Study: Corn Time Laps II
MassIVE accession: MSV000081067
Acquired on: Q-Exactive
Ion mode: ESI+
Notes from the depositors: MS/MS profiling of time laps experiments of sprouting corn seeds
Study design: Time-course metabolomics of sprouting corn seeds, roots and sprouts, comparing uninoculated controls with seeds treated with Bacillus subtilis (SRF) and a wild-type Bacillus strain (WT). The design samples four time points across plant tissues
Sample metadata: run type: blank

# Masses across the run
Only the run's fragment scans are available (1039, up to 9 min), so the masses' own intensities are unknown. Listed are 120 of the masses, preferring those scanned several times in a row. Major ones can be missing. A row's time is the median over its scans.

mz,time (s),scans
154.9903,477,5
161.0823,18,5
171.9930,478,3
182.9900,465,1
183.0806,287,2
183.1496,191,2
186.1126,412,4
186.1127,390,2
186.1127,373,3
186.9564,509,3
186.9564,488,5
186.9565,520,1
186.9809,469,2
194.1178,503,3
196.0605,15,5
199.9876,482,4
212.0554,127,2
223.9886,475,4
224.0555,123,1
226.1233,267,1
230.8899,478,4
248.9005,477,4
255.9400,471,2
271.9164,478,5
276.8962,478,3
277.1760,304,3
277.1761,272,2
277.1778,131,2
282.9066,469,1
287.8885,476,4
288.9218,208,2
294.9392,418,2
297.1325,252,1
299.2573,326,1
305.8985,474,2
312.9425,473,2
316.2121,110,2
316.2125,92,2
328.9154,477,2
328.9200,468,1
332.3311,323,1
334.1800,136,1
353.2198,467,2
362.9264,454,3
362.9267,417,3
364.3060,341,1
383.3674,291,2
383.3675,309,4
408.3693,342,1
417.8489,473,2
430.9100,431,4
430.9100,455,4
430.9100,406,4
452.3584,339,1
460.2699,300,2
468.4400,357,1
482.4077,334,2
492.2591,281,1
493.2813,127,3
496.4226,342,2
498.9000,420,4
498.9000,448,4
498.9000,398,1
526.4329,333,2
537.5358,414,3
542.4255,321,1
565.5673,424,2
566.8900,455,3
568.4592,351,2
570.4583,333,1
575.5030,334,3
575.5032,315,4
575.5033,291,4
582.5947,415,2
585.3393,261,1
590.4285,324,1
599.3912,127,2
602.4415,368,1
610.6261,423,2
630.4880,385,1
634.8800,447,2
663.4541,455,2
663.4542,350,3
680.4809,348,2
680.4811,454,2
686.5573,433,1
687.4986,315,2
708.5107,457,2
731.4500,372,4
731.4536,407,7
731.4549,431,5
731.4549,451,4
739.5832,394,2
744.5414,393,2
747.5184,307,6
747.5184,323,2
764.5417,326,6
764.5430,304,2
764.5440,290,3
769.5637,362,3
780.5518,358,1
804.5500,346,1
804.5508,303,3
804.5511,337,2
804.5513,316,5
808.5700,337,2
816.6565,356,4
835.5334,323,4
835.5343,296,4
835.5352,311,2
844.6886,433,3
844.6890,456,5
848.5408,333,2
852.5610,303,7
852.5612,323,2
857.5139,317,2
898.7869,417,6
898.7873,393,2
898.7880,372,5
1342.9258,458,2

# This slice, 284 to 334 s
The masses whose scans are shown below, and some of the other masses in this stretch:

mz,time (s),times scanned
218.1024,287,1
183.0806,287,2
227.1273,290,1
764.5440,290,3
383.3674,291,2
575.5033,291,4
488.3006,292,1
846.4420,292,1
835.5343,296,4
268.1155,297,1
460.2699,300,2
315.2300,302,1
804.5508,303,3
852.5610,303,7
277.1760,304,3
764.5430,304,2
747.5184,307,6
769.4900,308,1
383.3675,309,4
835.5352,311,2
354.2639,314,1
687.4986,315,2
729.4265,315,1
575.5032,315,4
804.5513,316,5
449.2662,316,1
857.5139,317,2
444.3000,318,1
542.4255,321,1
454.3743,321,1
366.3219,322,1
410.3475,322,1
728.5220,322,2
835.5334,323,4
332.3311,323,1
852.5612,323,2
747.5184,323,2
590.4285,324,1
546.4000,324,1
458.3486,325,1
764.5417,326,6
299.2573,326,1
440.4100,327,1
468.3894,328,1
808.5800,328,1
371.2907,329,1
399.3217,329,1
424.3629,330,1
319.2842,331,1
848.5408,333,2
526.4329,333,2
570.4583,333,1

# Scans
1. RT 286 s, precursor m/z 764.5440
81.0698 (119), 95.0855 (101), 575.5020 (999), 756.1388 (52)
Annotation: Ion C40H79NO10P+, likely [M+NH4]+ of C40H75O10P; structure open. Class: Glycerophospholipids.
Peak formulas, by exact mass: 575.5020 C37H67O4+ | 95.0855 C7H11+ | 81.0698 C6H9+

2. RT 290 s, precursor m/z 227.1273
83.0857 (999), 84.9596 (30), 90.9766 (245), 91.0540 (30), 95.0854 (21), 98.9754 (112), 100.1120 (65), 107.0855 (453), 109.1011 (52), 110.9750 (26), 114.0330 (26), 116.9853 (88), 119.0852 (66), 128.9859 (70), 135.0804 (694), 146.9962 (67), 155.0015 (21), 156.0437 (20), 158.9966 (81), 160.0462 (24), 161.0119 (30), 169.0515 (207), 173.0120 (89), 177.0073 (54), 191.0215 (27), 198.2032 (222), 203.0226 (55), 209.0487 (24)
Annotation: Tentatively 1,6-Bis(acryloyloxy)hexane, C=CC(=O)OCCCCCCOC(=O)C=C or a related isomer (C12H18O4, [M+H]+). This scan alone may not settle the call.
Peak formulas, by exact mass: 135.0804 C9H11O+ (C3H8O3 lost) | 119.0852 C9H11+ | 109.1011 C8H13+ | 107.0855 C8H11+ | 83.0857 C6H11+
Ranked candidates for C12H18O4 [M+H]+: 1,6-Bis(acryloyloxy)hexane, C=CC(=O)OCCCCCCOC(=O)C=C (0.27) | none of these (0.73)

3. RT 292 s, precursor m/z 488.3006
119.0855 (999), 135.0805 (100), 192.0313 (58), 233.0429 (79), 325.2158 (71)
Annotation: Ion formula probably C28H42NO6+.
Peak formulas, by exact mass: 325.2158 C22H29O2+ | 135.0805 C9H11O+ | 119.0855 C9H11+

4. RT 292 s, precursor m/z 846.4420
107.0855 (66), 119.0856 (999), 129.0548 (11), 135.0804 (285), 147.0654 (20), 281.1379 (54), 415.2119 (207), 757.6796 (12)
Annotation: By mass alone: 135.0804 C9H11O+, 119.0856 C9H11+, 107.0855 C8H11+. Formula: undetermined. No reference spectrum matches.

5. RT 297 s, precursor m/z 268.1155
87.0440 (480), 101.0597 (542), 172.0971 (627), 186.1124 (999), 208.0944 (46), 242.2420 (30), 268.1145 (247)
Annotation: Ion formula probably C11H19NNaO5+. Another ion of the same compound would help confirm this.
Peak formulas, by exact mass: 268.1145 C11H19NNaO5+ (precursor) | 208.0944 C9H15NNaO3+ (C2H4O2 lost) | 186.1124 C9H16NO3+ (C2H3NaO2 lost) | 172.0971 C8H14NO3+ (C3H5NaO2 lost) | 101.0597 C5H9O2+ | 87.0440 C4H7O2+

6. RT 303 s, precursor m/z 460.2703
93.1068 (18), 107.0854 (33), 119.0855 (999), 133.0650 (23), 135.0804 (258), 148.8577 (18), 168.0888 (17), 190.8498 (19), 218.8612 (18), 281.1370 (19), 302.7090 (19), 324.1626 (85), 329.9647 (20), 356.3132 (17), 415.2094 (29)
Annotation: By mass alone: 135.0804 C9H11O+, 119.0855 C9H11+. Formula: undetermined. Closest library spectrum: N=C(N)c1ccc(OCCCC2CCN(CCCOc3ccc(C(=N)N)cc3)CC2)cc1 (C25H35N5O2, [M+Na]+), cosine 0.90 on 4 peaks; too weak to name it.

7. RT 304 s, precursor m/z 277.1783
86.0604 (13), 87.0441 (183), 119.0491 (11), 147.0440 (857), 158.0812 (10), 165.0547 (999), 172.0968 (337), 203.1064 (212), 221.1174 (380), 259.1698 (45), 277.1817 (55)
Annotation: By mass alone: 87.0441 C4H7O2+. Formula: undetermined. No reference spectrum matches.

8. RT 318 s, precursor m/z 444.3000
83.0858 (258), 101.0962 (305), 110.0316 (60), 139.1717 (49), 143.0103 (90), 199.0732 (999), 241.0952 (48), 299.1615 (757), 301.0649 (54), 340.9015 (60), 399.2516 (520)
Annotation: By mass alone: 101.0962 C6H13O+, 83.0858 C6H11+. Formula: undetermined. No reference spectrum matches.

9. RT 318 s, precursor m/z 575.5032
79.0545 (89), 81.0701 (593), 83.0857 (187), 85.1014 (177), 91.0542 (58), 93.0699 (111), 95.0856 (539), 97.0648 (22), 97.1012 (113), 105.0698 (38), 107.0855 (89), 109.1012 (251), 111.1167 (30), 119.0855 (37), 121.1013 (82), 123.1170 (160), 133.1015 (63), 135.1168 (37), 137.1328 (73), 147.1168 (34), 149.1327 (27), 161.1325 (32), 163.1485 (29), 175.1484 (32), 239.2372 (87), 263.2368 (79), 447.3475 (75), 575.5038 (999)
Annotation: Ion formula probably C37H67O4+. The call may need more than this one scan.
Peak formulas, by exact mass: 575.5038 C37H67O4+ (precursor) | 447.3475 C28H47O4+ | 263.2368 C18H31O+ | 239.2372 C16H31O+ | 175.1484 C13H19+ | 163.1485 C12H19+ | 161.1325 C12H17+ | 149.1327 C11H17+ | 147.1168 C11H15+ | 137.1328 C10H17+ | 135.1168 C10H15+ | 133.1015 C10H13+ | 123.1170 C9H15+ | 121.1013 C9H13+ | 119.0855 C9H11+ | 111.1167 C8H15+ | 109.1012 C8H13+ | 107.0855 C8H11+ | 105.0698 C8H9+ | 97.1012 C7H13+ | 95.0856 C7H11+ | 93.0699 C7H9+ | 91.0542 C7H7+ | 85.1014 C6H13+ | 83.0857 C6H11+ | 81.0701 C6H9+ | 79.0545 C6H7+

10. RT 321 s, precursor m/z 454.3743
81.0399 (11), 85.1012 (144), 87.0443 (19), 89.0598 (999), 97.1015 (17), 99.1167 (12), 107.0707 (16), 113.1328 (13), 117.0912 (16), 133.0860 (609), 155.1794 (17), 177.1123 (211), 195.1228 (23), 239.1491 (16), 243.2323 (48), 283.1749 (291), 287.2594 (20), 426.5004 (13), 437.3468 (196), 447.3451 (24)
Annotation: Tentatively CCCCCCCCCCCOCCOCCOCCOCCOCCOCCO or a related isomer (C23H48O7, [M+NH4]+). Class: Organooxygen compounds.
Peak formulas, by exact mass: 437.3468 C23H49O7+ (NH3 lost) | 283.1749 C12H27O7+ | 243.2323 C15H31O2+ | 177.1123 C8H17O4+ | 133.0860 C6H13O3+ | 89.0598 C4H9O2+ | 85.1012 C6H13+

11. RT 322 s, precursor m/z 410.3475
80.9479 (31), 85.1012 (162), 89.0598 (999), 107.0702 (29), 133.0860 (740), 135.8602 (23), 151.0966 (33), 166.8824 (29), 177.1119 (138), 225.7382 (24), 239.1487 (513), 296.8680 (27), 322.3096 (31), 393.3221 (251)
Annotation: Tentatively 2-[2-[2-[2-(2-undecoxyethoxy)ethoxy]ethoxy]ethoxy]ethanol, CCCCCCCCCCCOCCOCCOCCOCCOCCO or a related isomer (C21H44O6, [M+NH4]+).
Peak formulas, by exact mass: 393.3221 C21H45O6+ (NH3 lost) | 239.1487 C10H23O6+ | 85.1012 C6H13+

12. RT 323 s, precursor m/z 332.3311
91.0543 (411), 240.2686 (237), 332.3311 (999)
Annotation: Benzyl-dimethyl-tetradecylammonium, CCCCCCCCCCCCCC[N+](C)(C)Cc1ccccc1 or a close isomer (C23H42N, [M]+).
Peak formulas, by exact mass: 332.3311 C23H42N+ (precursor) | 240.2686 C16H34N+ (C7H8 lost) | 91.0543 C7H7+

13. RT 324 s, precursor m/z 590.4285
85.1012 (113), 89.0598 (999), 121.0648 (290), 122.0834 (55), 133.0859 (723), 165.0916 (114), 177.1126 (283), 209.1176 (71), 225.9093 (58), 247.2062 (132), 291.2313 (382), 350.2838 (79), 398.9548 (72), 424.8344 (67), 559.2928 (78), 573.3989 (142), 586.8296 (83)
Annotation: Tentatively CCCCCCCCCc1ccc(OCCOCCOCCOCCOCCOCCOCCOCCO)cc1 or a related isomer (C31H56O9, [M+NH4]+).
Peak formulas, by exact mass: 573.3989 C31H57O9+ (NH3 lost) | 291.2313 C19H31O2+ | 247.2062 C17H27O+ | 209.1176 C12H17O3+ | 165.0916 C10H13O2+ | 121.0648 C8H9O+ | 85.1012 C6H13+
Ranked candidates for C31H56O9 [M+NH4]+: CCCCCCCCCc1ccc(OCCOCCOCCOCCOCCOCCOCCOCCO)cc1 (0.30) | CCCCCCC(C)(C)c1ccc(OCCOCCOCCOCCOCCOCCOCCOCCO)cc1 (0.20) | none of these (0.50)

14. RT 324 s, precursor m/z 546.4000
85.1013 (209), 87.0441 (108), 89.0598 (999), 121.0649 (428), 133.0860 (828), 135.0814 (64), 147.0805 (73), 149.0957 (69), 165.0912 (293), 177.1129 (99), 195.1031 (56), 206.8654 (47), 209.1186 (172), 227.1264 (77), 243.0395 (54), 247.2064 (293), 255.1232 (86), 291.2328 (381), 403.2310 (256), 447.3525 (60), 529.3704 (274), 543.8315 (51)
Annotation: Tentatively CCCCCCCCCc1ccc(OCCOCCOCCOCCOCCOCCOCCO)cc1 or a related isomer (C29H52O8, [M+NH4]+).
Peak formulas, by exact mass: 403.2310 C20H35O8+ | 291.2328 C19H31O2+ | 255.1232 C13H19O5+ | 247.2064 C17H27O+ | 165.0912 C10H13O2+ | 149.0957 C10H13O+ | 147.0805 C10H11O+ | 135.0814 C9H11O+ | 121.0649 C8H9O+ | 87.0441 C4H7O2+ | 85.1013 C6H13+
Ranked candidates for C29H52O8 [M+NH4]+: CCCCCCCCCc1ccc(OCCOCCOCCOCCOCCOCCOCCO)cc1 (0.22) | CCCCCCC(C)(C)c1ccc(OCCOCCOCCOCCOCCOCCOCCO)cc1 (0.18) | none of these (0.60)

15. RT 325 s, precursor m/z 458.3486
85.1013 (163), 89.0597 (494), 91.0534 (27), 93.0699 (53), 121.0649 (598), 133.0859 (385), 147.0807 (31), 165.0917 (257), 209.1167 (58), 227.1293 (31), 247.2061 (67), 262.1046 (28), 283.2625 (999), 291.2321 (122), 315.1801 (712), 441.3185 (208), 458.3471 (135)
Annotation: Ion C25H48NO6+, likely [M+NH4]+ of C25H44O6; structure open. Class: Benzene and substituted derivatives.
Peak formulas, by exact mass: 458.3471 C25H48NO6+ (precursor) | 315.1801 C16H27O6+ | 283.2625 C18H35O2+ | 247.2061 C17H27O+ | 209.1167 C12H17O3+ | 165.0917 C10H13O2+ | 121.0649 C8H9O+ | 93.0699 C7H9+ | 85.1013 C6H13+
Ranked candidates for C25H44O6 [M+NH4]+: CCCCCCC(C)(C)c1ccc(OCCOCCOCCOCCOCCO)cc1 (0.28) | CCCCCCCCCc1ccc(OCCOCCOCCOCCOCCO)cc1 (0.14) | none of these (0.58)

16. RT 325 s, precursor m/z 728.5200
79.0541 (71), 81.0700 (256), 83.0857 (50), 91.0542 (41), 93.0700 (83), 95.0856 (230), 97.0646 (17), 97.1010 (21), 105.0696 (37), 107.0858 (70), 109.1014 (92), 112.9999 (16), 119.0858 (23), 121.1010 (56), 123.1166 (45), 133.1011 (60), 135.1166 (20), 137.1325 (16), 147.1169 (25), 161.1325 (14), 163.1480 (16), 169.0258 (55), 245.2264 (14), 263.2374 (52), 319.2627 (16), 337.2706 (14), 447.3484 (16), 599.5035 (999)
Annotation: Likely CCCCCC=CCC=CCCCCCCCC(=O)OCC(COP(=O)(O)OC)OC(=O)CCCCCCCC=CCC=CCCCCC or a close isomer (C40H71O8P, [M+NH4]+).
Peak formulas, by exact mass: 599.5035 C39H67O4+ | 263.2374 C18H31O+ | 169.0258 C4H10O5P+ | 133.1011 C10H13+ | 123.1166 C9H15+ | 121.1010 C9H13+ | 109.1014 C8H13+ | 107.0858 C8H11+ | 95.0856 C7H11+ | 93.0700 C7H9+ | 91.0542 C7H7+ | 83.0857 C6H11+ | 81.0700 C6H9+ | 79.0541 C6H7+

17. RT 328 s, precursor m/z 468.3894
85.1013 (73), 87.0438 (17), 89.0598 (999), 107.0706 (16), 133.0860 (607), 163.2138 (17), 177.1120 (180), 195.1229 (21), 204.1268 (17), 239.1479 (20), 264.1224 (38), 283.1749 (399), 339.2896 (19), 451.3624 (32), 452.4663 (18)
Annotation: Ion C24H54NO7+, likely [M+NH4]+ of C24H50O7; structure open. Class: Organooxygen compounds.
Peak formulas, by exact mass: 283.1749 C12H27O7+ | 85.1013 C6H13+
Ranked candidates for C24H50O7 [M+NH4]+: Hexaethylene glycol monododecyl ether, CCCCCCCCCCCCOCCOCCOCCOCCOCCOCCO (0.38) | CCCCCCCCCCC(C)OCCOCCOCCOCCOCCOCCO (in silico) (0.05) | none of these (0.57)

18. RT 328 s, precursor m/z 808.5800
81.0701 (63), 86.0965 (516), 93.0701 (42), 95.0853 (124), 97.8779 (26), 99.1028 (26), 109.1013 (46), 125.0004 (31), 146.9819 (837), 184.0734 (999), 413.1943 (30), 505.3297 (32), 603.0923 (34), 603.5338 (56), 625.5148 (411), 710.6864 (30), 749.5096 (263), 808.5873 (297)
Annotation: Ion formula probably C44H84NNaO8P+.
Peak formulas, by exact mass: 808.5873 C44H84NNaO8P+ (precursor) | 749.5096 C41H75NaO8P+ (C3H9N lost) | 146.9819 C2H5NaO4P+ | 109.1013 C8H13+ | 95.0853 C7H11+ | 93.0701 C7H9+ | 86.0965 C5H12N+ | 81.0701 C6H9+

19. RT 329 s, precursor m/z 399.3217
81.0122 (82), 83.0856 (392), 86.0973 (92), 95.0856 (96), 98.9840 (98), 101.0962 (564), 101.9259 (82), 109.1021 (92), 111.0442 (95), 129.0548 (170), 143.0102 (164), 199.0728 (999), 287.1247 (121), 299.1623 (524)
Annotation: Ion formula probably C22H43N2O4+. The call may need more than this one scan.

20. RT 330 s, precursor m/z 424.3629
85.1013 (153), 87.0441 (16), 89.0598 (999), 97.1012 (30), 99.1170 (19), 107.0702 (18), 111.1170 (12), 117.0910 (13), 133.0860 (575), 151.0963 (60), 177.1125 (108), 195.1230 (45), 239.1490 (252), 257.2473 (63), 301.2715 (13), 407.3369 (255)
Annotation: Likely Laureth-5, CCCCCCCCCCCCOCCOCCOCCOCCOCCO or a close isomer (C22H46O6, [M+NH4]+).
Peak formulas, by exact mass: 407.3369 C22H47O6+ (NH3 lost) | 239.1490 C10H23O6+ | 195.1230 C8H19O5+ | 151.0963 C6H15O4+ | 85.1013 C6H13+

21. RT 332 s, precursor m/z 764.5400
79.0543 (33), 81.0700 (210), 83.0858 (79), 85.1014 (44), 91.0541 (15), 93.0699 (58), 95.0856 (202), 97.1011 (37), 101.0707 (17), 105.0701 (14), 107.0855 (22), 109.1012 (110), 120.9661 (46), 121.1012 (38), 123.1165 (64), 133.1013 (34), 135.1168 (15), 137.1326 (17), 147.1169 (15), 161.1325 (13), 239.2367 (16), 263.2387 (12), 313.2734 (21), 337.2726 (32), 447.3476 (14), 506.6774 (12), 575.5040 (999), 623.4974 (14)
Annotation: Ion C40H79NO10P+, likely [M+NH4]+ of C40H75O10P; structure open.
Peak formulas, by exact mass: 575.5040 C37H67O4+ | 123.1165 C9H15+ | 109.1012 C8H13+ | 95.0856 C7H11+ | 93.0699 C7H9+ | 85.1014 C6H13+ | 83.0858 C6H11+ | 81.0700 C6H9+

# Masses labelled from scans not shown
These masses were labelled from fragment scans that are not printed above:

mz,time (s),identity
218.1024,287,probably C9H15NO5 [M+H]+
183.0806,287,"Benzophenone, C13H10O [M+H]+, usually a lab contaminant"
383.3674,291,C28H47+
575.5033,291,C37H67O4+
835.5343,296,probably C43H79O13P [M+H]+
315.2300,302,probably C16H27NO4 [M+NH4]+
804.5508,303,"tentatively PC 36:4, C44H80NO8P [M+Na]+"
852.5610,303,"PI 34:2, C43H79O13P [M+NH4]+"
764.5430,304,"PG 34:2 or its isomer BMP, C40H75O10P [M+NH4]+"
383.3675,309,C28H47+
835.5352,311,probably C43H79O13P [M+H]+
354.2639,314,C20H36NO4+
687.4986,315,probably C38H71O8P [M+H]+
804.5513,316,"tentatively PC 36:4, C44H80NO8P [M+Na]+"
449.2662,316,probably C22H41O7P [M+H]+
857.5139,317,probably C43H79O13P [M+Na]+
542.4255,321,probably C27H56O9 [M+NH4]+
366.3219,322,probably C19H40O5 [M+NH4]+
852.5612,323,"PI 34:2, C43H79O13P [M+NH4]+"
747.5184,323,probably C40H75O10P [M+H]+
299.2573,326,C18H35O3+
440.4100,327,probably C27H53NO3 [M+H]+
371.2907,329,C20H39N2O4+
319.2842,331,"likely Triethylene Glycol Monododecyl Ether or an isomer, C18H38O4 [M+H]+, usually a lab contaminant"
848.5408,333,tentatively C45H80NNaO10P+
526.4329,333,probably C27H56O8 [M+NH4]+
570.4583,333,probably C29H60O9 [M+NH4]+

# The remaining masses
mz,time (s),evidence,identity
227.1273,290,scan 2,"tentatively 1,6-Bis(acryloyloxy)hexane or an isomer, C12H18O4 [M+H]+, usually a lab contaminant"
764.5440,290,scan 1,probably C40H75O10P [M+NH4]+
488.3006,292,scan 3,tentatively C28H42NO6+
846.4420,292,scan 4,unlabelled
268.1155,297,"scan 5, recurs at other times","tentatively C11H19NNaO5+ (perhaps background, or a peak's tail)"
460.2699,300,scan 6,unlabelled
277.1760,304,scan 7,unlabelled
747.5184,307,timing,probably [M+H]+ of the molecule that gives 764.5430 (PG 34:2 or its isomer BMP)
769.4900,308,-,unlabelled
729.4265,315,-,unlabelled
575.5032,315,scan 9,tentatively C37H67O4+
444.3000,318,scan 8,unlabelled
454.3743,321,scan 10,"tentatively CCCCCCCCCCCOCCOCCOCCOCCOCCOCCO or an isomer, C23H48O7 [M+NH4]+, usually a lab contaminant"
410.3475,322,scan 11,"tentatively 2-[2-[2-[2-(2-undecoxyethoxy)ethoxy]ethoxy]ethoxy]ethanol or an isomer, C21H44O6 [M+NH4]+, usually a lab contaminant"
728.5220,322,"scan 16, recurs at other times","likely CCCCCC=CCC=CCCCCCCCC(=O)OCC(COP(=O)(O)OC)OC(=O)CCCCCCCC=CCC=CCCCCC or an isomer, C40H71O8P [M+NH4]+ (perhaps background, or a peak's tail)"
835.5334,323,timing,probably [M+H]+ of the molecule that gives 852.5612 (PI 34:2)
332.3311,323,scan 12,"Benzyl-dimethyl-tetradecylammonium or an isomer, C23H42N [M]+, usually a lab contaminant"
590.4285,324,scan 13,"tentatively CCCCCCCCCc1ccc(OCCOCCOCCOCCOCCOCCOCCOCCO)cc1 or an isomer, C31H56O9 [M+NH4]+, usually a lab contaminant"
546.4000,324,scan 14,"tentatively CCCCCCCCCc1ccc(OCCOCCOCCOCCOCCOCCOCCO)cc1 or an isomer, C29H52O8 [M+NH4]+, usually a lab contaminant"
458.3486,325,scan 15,probably C25H44O6 [M+NH4]+
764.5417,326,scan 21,probably C40H75O10P [M+NH4]+
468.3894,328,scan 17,probably C24H50O7 [M+NH4]+
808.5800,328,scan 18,tentatively C44H84NNaO8P+
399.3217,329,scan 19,tentatively C22H43N2O4+
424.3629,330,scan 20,"likely Laureth-5 or an isomer, C22H46O6 [M+NH4]+, usually a lab contaminant"

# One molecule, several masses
- At 304 s, 2 masses probably come from one molecule, PG 34:2 or its isomer BMP (C40H75O10P): 764.5430 [M+NH4]+ and 747.5184 [M+H]+.
- At 323 s, 2 masses probably come from one molecule, PI 34:2 (C43H79O13P): 852.5612 [M+NH4]+ and 835.5334 [M+H]+.